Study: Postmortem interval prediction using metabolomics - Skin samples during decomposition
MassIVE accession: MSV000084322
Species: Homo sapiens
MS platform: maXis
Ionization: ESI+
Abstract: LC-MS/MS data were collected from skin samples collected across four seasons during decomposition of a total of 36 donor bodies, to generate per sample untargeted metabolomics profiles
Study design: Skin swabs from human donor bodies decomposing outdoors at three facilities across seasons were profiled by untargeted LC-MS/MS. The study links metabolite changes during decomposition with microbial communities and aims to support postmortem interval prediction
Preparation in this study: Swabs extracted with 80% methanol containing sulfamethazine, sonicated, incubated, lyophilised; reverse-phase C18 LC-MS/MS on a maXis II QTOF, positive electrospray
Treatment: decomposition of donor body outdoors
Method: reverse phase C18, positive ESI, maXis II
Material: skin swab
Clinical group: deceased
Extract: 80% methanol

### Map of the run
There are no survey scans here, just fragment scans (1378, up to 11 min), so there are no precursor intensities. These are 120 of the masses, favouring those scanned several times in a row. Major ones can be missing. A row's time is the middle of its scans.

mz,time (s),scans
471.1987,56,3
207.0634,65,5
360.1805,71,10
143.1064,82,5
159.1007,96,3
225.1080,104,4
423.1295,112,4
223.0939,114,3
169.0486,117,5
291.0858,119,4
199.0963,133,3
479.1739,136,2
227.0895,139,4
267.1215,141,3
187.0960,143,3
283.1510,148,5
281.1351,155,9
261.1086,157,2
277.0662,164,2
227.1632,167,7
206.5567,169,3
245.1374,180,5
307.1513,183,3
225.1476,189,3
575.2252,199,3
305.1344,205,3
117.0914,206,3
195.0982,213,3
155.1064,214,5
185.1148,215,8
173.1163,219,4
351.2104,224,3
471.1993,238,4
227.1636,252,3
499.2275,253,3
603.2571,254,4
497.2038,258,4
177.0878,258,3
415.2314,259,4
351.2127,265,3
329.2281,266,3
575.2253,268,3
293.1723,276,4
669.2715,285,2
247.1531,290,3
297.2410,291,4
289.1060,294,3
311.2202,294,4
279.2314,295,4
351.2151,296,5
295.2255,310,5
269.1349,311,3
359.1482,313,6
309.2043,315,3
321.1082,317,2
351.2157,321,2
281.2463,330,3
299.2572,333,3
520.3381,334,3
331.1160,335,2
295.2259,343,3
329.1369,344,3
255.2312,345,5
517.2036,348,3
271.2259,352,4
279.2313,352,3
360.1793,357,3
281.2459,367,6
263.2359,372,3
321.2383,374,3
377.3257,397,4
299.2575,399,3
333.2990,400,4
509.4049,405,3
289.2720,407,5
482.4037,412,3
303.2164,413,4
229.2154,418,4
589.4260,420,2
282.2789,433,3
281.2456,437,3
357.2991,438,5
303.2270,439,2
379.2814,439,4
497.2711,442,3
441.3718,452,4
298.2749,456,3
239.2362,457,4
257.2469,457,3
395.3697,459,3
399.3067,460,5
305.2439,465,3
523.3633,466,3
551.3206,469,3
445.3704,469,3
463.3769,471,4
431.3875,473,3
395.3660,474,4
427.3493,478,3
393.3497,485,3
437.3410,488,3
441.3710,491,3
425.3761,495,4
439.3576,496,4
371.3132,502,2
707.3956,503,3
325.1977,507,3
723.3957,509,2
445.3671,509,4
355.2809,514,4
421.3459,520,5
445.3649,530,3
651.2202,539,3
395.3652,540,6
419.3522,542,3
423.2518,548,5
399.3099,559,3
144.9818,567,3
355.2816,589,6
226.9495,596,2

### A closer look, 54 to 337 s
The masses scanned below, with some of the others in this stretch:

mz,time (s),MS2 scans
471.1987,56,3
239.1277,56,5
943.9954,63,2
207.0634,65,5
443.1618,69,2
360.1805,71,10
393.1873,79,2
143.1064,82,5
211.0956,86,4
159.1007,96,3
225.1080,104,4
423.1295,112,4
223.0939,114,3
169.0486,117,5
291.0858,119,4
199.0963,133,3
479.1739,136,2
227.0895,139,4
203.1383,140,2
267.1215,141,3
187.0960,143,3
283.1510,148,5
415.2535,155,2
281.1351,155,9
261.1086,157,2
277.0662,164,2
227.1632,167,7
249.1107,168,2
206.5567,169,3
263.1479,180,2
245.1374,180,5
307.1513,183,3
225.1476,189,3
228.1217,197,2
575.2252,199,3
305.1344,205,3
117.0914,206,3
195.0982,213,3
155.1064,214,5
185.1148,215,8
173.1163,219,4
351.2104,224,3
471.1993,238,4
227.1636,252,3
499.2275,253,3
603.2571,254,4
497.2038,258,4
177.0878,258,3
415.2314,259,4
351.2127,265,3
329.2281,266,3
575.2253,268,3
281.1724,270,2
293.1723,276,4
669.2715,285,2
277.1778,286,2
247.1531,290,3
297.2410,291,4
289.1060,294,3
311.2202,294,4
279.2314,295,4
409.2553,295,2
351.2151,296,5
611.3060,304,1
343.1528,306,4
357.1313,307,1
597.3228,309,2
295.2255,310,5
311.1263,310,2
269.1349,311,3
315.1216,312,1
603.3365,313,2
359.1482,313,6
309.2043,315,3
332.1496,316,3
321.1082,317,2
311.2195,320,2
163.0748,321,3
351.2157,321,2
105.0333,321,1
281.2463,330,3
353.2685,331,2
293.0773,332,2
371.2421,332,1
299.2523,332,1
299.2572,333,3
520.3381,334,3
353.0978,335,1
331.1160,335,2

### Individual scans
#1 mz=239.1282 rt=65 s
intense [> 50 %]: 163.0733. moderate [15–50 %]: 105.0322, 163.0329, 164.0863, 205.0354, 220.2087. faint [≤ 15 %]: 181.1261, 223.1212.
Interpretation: Best ion formula, uncertain: C13H19O4+. This scan alone may not settle the call. Much of the strong signal is not assigned to this ion.

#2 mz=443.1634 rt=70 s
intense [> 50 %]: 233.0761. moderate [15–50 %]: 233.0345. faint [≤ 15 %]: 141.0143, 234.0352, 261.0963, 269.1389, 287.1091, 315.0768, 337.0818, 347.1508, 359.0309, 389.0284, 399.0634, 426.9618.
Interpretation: The ion is C22H28NaO8+. This scan alone may not settle the call. Estimated probability 0.92.
Annotated peaks: 141.0143: C4H6NaO4+; 233.0761: C11H14NaO4+; 347.1508: C19H23O6+ (C3H5NaO2 lost)

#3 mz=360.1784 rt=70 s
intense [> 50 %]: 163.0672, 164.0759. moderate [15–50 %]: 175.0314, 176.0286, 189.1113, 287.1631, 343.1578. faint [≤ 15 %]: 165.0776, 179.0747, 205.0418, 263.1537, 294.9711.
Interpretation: Best ion formula, uncertain: C20H26NO5+. This scan alone may not settle the call. Much of the strong signal is not assigned to this ion.

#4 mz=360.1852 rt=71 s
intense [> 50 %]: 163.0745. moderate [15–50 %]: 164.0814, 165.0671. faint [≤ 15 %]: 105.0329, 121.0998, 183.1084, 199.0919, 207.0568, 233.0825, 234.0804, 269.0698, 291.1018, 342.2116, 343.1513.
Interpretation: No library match. No confident formula.

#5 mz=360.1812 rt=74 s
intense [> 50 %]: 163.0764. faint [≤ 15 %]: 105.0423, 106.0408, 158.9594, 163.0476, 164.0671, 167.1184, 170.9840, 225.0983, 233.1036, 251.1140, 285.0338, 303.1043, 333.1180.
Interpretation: [M+NH4]+ of C20H22O5; best candidate, uncertain: Di(propylene glycol) dibenzoate, CC(COCC(C)OC(=O)c1ccccc1)OC(=O)c1ccccc1. Estimated probability 0.56. Class: Benzene and substituted derivatives. This scan alone may not settle the call.
Possible structures for C20H22O5 [M+NH4]+ (probability): Di(propylene glycol) dibenzoate, CC(COCC(C)OC(=O)c1ccccc1)OC(=O)c1ccccc1, p=56%; 2-(2-benzoyloxypropoxy)propyl benzoate, CC(COC(=O)c1ccccc1)OCC(C)OC(=O)c1ccccc1, p=10%; 2-(1-benzoyloxypropan-2-yloxy)propyl benzoate, CC(COC(=O)c1ccccc1)OC(C)COC(=O)c1ccccc1, p=5%; 3-(3-benzoyloxypropoxy)propyl benzoate, O=C(OCCCOCCCOC(=O)c1ccccc1)c1ccccc1, p=4%; not listed, p=25%
Annotated peaks: 163.0764: C10H11O2+

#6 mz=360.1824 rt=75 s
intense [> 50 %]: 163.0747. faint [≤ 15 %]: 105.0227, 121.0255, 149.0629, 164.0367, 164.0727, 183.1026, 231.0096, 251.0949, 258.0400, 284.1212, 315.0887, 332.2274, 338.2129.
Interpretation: Likely Di(propylene glycol) dibenzoate, CC(COCC(C)OC(=O)c1ccccc1)OC(=O)c1ccccc1 or a close isomer (C20H22O5, [M+NH4]+). Estimated probability 0.79. Class: Benzene and substituted derivatives. This scan alone may not settle the call.
Possible structures for C20H22O5 [M+NH4]+ (probability): Di(propylene glycol) dibenzoate, CC(COCC(C)OC(=O)c1ccccc1)OC(=O)c1ccccc1, p=46%; 2-(2-benzoyloxypropoxy)propyl benzoate, CC(COC(=O)c1ccccc1)OCC(C)OC(=O)c1ccccc1, p=19%; 2-(1-benzoyloxypropan-2-yloxy)propyl benzoate, CC(COC(=O)c1ccccc1)OC(C)COC(=O)c1ccccc1, p=9%; 3-(3-benzoyloxypropoxy)propyl benzoate, O=C(OCCCOCCCOC(=O)c1ccccc1)c1ccccc1, p=8%; not listed, p=18%
Annotated peaks: 163.0747: C10H11O2+; 183.1026: C10H15O3+

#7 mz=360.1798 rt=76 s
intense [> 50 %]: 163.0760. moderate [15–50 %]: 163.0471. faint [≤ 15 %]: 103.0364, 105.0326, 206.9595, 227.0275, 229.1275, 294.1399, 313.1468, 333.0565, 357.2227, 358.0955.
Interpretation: The ion is C20H26NO5+. Estimated probability 0.98. Class: Benzene and substituted derivatives. This scan alone may not settle the call.
Annotated peaks: 105.0326: C7H5O+; 163.0760: C10H11O2+; 313.1468: C19H21O4+ (CH5NO lost)

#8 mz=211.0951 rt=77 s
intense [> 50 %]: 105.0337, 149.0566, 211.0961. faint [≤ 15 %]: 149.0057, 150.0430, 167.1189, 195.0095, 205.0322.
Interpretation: Best ion formula, uncertain: C11H15O4+.

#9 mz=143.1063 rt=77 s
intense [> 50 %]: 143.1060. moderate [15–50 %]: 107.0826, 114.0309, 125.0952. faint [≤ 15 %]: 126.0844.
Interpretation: Likely formula C8H14O2 ([M+H]+, ion C8H15O2+).

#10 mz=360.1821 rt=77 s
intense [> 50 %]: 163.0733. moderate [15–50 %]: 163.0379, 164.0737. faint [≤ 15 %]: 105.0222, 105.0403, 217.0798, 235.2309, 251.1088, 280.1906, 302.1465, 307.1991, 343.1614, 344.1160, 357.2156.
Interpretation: The ion is C20H26NO5+. This scan alone may not settle the call. Much of the strong signal is not assigned to this ion.

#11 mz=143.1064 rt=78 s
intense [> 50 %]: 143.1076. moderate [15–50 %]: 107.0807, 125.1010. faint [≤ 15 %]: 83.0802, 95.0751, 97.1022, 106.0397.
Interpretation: The ion is C8H15O2+. This scan alone may not settle the call.

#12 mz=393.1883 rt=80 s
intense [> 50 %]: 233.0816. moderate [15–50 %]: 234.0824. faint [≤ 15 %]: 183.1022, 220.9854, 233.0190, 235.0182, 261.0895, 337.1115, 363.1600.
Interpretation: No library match. No confident formula.

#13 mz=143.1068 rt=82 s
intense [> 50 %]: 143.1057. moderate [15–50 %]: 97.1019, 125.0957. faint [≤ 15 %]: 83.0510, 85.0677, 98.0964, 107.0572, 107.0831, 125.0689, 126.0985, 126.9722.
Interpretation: Likely formula C8H14O2 ([M+H]+, ion C8H15O2+). This scan alone may not settle the call. Estimated probability 0.79.
Possible structures for C8H14O2 [M+H]+ (probability): gamma-Octanolactone, CCCCC1CCC(=O)O1, p=11%; 4,6-dimethyloxepan-2-one, CC1COC(=O)CC(C)C1, p=4%; 2,2,5,5-tetramethyloxolan-3-one, CC1(C)CC(=O)C(C)(C)O1, p=3%; 4-hydroxy-6-methylhept-3-en-2-one, CC(=O)C=C(O)CC(C)C, p=3%; not listed, p=79%
Annotated peaks: 97.1019: C7H13+ (CH2O2 lost); 125.0957: C8H13O+ (H2O lost); 143.1057: C8H15O2+ precursor

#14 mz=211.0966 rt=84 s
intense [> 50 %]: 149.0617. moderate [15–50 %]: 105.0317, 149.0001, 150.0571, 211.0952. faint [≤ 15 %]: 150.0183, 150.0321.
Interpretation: The ion is C11H15O4+. This scan alone may not settle the call. Much of the strong signal is not assigned to this ion.

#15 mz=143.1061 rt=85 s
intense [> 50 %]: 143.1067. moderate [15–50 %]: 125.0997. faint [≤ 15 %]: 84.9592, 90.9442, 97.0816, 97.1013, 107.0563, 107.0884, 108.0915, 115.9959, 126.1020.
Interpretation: The ion is C8H15O2+. This scan alone may not settle the call.

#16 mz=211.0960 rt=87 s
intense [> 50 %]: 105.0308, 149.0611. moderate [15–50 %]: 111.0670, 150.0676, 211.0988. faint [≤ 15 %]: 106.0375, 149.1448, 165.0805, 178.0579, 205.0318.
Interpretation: [M+H]+ of C11H14O4, probably 2-(2-Hydroxyethoxy)ethyl benzoate, O=C(OCCOCCO)c1ccccc1. Estimated probability 0.77. Class: Benzene and substituted derivatives. This scan alone may not settle the call.
Possible structures for C11H14O4 [M+H]+ (probability): 2-(2-Hydroxyethoxy)ethyl benzoate, O=C(OCCOCCO)c1ccccc1, p=77%; not listed, p=23%
Annotated peaks: 149.0611: C9H9O2+ (C2H6O2 lost); 211.0988: C11H15O4+ precursor

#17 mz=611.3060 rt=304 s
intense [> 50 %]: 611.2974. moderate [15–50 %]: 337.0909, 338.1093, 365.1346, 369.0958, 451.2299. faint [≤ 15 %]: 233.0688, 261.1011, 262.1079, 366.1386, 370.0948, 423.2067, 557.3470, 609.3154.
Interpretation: The ion is C29H48NaO12+. Another ion of the same compound would help confirm this. Much of the strong signal is not assigned to this ion.

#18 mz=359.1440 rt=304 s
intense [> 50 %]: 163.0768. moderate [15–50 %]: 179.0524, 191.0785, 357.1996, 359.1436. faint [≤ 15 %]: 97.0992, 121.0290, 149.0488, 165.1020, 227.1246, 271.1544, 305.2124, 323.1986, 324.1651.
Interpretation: Best ion formula, uncertain: C20H23O6+. This scan alone may not settle the call.

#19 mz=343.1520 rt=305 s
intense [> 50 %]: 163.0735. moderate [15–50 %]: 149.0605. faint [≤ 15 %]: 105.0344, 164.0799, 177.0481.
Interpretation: Best ion formula, uncertain: C20H23O5+. Much of the strong signal is not assigned to this ion.

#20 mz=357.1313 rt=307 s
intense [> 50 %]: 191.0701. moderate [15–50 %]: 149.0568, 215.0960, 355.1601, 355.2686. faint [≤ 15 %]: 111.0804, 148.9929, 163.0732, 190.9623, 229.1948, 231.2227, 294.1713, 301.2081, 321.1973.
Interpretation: Best ion formula, uncertain: C20H21O6+. This scan alone may not settle the call.

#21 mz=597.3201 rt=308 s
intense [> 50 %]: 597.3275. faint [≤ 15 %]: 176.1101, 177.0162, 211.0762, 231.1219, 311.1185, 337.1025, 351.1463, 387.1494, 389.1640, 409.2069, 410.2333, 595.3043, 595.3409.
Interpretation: Best ion formula, uncertain: C29H50NaO11+. Another ion of the same compound would help confirm this.

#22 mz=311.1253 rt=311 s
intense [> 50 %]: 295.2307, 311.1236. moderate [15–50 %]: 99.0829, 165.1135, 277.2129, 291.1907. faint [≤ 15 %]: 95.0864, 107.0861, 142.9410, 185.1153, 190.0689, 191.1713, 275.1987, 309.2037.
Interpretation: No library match. No confident formula. Low-mass fragments fit 107.0861 C8H11+, 95.0864 C7H11+.

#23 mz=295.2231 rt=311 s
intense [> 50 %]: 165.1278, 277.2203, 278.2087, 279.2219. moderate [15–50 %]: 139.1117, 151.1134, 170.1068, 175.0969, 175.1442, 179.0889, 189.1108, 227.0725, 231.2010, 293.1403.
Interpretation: The ion is C18H31O3+. This scan alone may not settle the call. Much of the strong signal is not assigned to this ion.

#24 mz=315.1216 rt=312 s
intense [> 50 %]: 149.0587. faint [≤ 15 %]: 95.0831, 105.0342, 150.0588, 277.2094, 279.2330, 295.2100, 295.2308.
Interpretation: Likely formula C18H18O5 ([M+H]+, ion C18H19O5+). This scan alone may not settle the call. Estimated probability 0.74.
Possible structures for C18H18O5 [M+H]+ (probability): Diethylene glycol dibenzoate, O=C(OCCOCCOC(=O)c1ccccc1)c1ccccc1, p=31%; not listed, p=69%
Annotated peaks: 105.0342: C7H5O+; 149.0587: C9H9O2+

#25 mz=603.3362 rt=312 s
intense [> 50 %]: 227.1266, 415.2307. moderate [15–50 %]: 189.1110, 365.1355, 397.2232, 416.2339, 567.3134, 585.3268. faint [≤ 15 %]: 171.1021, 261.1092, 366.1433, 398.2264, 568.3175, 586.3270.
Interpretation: Best ion formula, uncertain: C30H51O12+.
Annotated peaks: 171.1021: C9H15O3+; 189.1110: C9H17O4+; 227.1266: C12H19O4+; 397.2232: C21H33O7+; 415.2307: C21H35O8+; 567.3134: C30H47O10+ (2 H2O lost); 585.3268: C30H49O11+ (H2O lost)

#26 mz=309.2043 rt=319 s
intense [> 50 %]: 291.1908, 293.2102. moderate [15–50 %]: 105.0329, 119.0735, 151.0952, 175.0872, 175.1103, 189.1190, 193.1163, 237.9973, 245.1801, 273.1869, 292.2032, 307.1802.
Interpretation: The ion is C18H29O4+. This scan alone may not settle the call.

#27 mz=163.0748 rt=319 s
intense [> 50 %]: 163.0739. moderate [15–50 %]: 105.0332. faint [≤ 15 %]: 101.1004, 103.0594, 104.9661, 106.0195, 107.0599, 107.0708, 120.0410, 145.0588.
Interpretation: Best ion formula, uncertain: C10H11O2+. Possibly formed in the source.

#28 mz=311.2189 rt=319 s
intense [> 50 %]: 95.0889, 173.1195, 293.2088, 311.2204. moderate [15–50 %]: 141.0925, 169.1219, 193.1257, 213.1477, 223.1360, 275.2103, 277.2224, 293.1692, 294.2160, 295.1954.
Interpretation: Best ion formula, uncertain: C18H31O4+. This scan alone may not settle the call. Much of the strong signal is not assigned to this ion.

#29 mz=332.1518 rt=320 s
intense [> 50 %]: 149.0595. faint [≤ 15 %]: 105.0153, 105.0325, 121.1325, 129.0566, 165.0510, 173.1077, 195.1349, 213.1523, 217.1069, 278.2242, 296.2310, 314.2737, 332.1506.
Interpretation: Best ion formula, uncertain: C18H22NO5+. This scan alone may not settle the call. Estimated probability 0.78.
Annotated peaks: 105.0325: C7H5O+; 149.0595: C9H9O2+; 217.1069: C10H17O5+; 332.1506: C18H22NO5+ precursor

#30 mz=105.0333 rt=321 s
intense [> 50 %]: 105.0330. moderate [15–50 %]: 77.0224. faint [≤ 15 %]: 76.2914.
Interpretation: Best ion formula, uncertain: C7H5O+. Possibly formed in the source.

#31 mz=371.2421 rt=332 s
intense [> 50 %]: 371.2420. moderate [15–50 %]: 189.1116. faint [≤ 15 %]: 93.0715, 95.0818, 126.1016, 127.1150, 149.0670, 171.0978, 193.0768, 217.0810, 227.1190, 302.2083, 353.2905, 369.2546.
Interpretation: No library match. No confident formula. Low-mass fragments fit 93.0715 C7H9+.

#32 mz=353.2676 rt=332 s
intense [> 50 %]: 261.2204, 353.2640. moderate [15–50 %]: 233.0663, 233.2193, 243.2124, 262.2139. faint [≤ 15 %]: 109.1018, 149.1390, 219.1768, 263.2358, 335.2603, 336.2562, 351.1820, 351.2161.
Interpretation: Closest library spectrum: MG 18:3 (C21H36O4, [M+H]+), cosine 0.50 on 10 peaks; too weak to name it. Formula candidates: C21H37O4+, score 0.83. The first would be C21H36O4 as [M+H]+. If C21H37O4+: fragment formulas: 335.2603 C21H35O3+, 263.2358 C18H31O+, 261.2204 C18H29O+, 243.2124 C18H27+, 219.1768 C15H23O+, 109.1018 C8H13+.

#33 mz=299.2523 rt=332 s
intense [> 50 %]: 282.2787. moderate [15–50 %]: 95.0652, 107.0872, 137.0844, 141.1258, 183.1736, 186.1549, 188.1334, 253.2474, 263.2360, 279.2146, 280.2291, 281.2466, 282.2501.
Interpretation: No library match. No confident formula. Losses from the precursor: CH2O2 to 253.2474. Low-mass fragments fit 107.0872 C8H11+.

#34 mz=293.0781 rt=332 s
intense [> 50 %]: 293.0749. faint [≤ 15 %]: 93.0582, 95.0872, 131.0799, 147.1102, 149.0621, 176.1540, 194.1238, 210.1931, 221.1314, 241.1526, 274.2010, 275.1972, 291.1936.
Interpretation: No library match. No confident formula. Low-mass fragments fit 131.0799 C5H11N2O2+, 95.0872 C7H11+.

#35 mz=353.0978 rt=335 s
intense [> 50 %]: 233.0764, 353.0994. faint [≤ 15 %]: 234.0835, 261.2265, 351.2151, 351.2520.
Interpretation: Likely formula C18H18O6 ([M+Na]+, ion C18H18NaO6+). This scan alone may not settle the call. Estimated probability 0.71.
Possible structures for C18H18O6 [M+Na]+ (probability): O=C(OCCOCCOC(=O)c1ccccc1O)c1ccccc1 (in silico), p=14%; not listed, p=86%
Annotated peaks: 233.0764: C11H14NaO4+; 353.0994: C18H18NaO6+ precursor

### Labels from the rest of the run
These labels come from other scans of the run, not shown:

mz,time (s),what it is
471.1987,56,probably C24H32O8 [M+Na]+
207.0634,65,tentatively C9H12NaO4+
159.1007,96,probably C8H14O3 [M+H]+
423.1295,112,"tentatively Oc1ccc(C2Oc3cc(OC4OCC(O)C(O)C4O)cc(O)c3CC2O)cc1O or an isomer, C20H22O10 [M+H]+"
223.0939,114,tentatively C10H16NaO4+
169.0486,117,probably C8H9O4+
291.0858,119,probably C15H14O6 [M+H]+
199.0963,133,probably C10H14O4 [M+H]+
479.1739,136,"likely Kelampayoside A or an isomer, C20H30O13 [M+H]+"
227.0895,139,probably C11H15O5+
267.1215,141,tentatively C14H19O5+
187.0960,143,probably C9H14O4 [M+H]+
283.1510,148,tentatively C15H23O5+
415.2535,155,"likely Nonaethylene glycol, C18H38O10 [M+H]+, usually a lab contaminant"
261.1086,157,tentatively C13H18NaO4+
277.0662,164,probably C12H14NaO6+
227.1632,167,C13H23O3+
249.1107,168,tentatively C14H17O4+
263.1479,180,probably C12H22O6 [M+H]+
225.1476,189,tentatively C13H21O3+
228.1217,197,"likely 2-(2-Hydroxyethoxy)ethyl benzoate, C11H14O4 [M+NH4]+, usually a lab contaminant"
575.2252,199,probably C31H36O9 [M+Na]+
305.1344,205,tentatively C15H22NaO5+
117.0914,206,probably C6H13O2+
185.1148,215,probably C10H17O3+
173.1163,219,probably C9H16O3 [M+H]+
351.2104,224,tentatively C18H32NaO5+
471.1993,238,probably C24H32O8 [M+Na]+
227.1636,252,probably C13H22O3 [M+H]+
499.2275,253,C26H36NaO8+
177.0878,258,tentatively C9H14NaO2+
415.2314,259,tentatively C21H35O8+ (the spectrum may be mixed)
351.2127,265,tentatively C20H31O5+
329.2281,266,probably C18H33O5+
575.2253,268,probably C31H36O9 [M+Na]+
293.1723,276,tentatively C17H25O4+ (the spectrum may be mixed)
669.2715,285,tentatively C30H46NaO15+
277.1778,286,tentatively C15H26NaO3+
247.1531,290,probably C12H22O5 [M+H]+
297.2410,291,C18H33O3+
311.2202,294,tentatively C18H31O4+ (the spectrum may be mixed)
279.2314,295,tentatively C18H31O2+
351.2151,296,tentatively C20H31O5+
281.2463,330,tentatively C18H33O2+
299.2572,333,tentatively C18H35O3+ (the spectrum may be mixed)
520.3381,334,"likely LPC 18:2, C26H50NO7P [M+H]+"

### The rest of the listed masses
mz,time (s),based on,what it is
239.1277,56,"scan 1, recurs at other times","tentatively C13H19O4+ (the spectrum may be mixed) (perhaps background, or a peak's tail)"
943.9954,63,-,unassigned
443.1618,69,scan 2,probably C22H28NaO8+
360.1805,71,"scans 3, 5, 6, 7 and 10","likely Di(propylene glycol) dibenzoate or an isomer, C20H22O5 [M+NH4]+, usually a lab contaminant"
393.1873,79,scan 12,unassigned
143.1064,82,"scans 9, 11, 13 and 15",probably C8H14O2 [M+H]+
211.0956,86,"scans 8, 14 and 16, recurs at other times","likely 2-(2-Hydroxyethoxy)ethyl benzoate, C11H14O4 [M+H]+, usually a lab contaminant (perhaps background, or a peak's tail)"
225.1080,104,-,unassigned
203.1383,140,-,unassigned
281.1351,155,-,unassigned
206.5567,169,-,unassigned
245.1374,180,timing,probably [M+H-H2O]+ of the molecule that gives 263.1479 (C12H22O6)
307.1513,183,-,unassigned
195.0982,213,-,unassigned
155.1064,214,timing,probably [M+H-H2O]+ of the molecule that gives 173.1163 (C9H16O3)
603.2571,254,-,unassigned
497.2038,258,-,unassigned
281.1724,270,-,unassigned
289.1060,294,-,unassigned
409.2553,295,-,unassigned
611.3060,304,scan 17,probably C29H48NaO12+ (the spectrum may be mixed)
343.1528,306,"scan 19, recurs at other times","tentatively C20H23O5+ (the spectrum may be mixed) (perhaps background, or a peak's tail)"
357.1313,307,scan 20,tentatively C20H21O6+
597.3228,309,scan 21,tentatively C29H50NaO11+
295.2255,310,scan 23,probably C18H31O3+ (the spectrum may be mixed)
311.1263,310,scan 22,unassigned
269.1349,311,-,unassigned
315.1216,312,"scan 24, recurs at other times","probably C18H18O5 [M+H]+ (perhaps background, or a peak's tail)"
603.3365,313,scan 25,tentatively C30H51O12+
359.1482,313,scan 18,tentatively C20H23O6+
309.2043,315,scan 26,probably C18H29O4+
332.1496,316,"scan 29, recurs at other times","tentatively C18H22NO5+ (perhaps background, or a peak's tail)"
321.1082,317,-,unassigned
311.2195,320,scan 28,tentatively C18H31O4+ (the spectrum may be mixed)
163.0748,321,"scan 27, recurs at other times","tentatively C10H11O2+ (perhaps background, or a peak's tail)"
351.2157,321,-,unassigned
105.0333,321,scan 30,tentatively C7H5O+
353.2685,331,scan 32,unassigned
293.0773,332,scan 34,unassigned
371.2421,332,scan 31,unassigned
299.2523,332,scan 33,unassigned
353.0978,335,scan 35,probably C18H18O6 [M+Na]+
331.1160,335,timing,probably [M+H]+ of the molecule that gives 353.0978 (C18H18O6)

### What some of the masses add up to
- At 180 s, 2 masses probably come from one molecule, C12H22O6: 263.1479 [M+H]+ and 245.1374 [M+H-H2O]+.
- At 219 s, 2 masses probably come from one molecule, C9H16O3: 173.1163 [M+H]+ and 155.1064 [M+H-H2O]+.
- At 335 s, 2 masses probably come from one molecule, C18H18O6: 353.0978 [M+Na]+ and 331.1160 [M+H]+.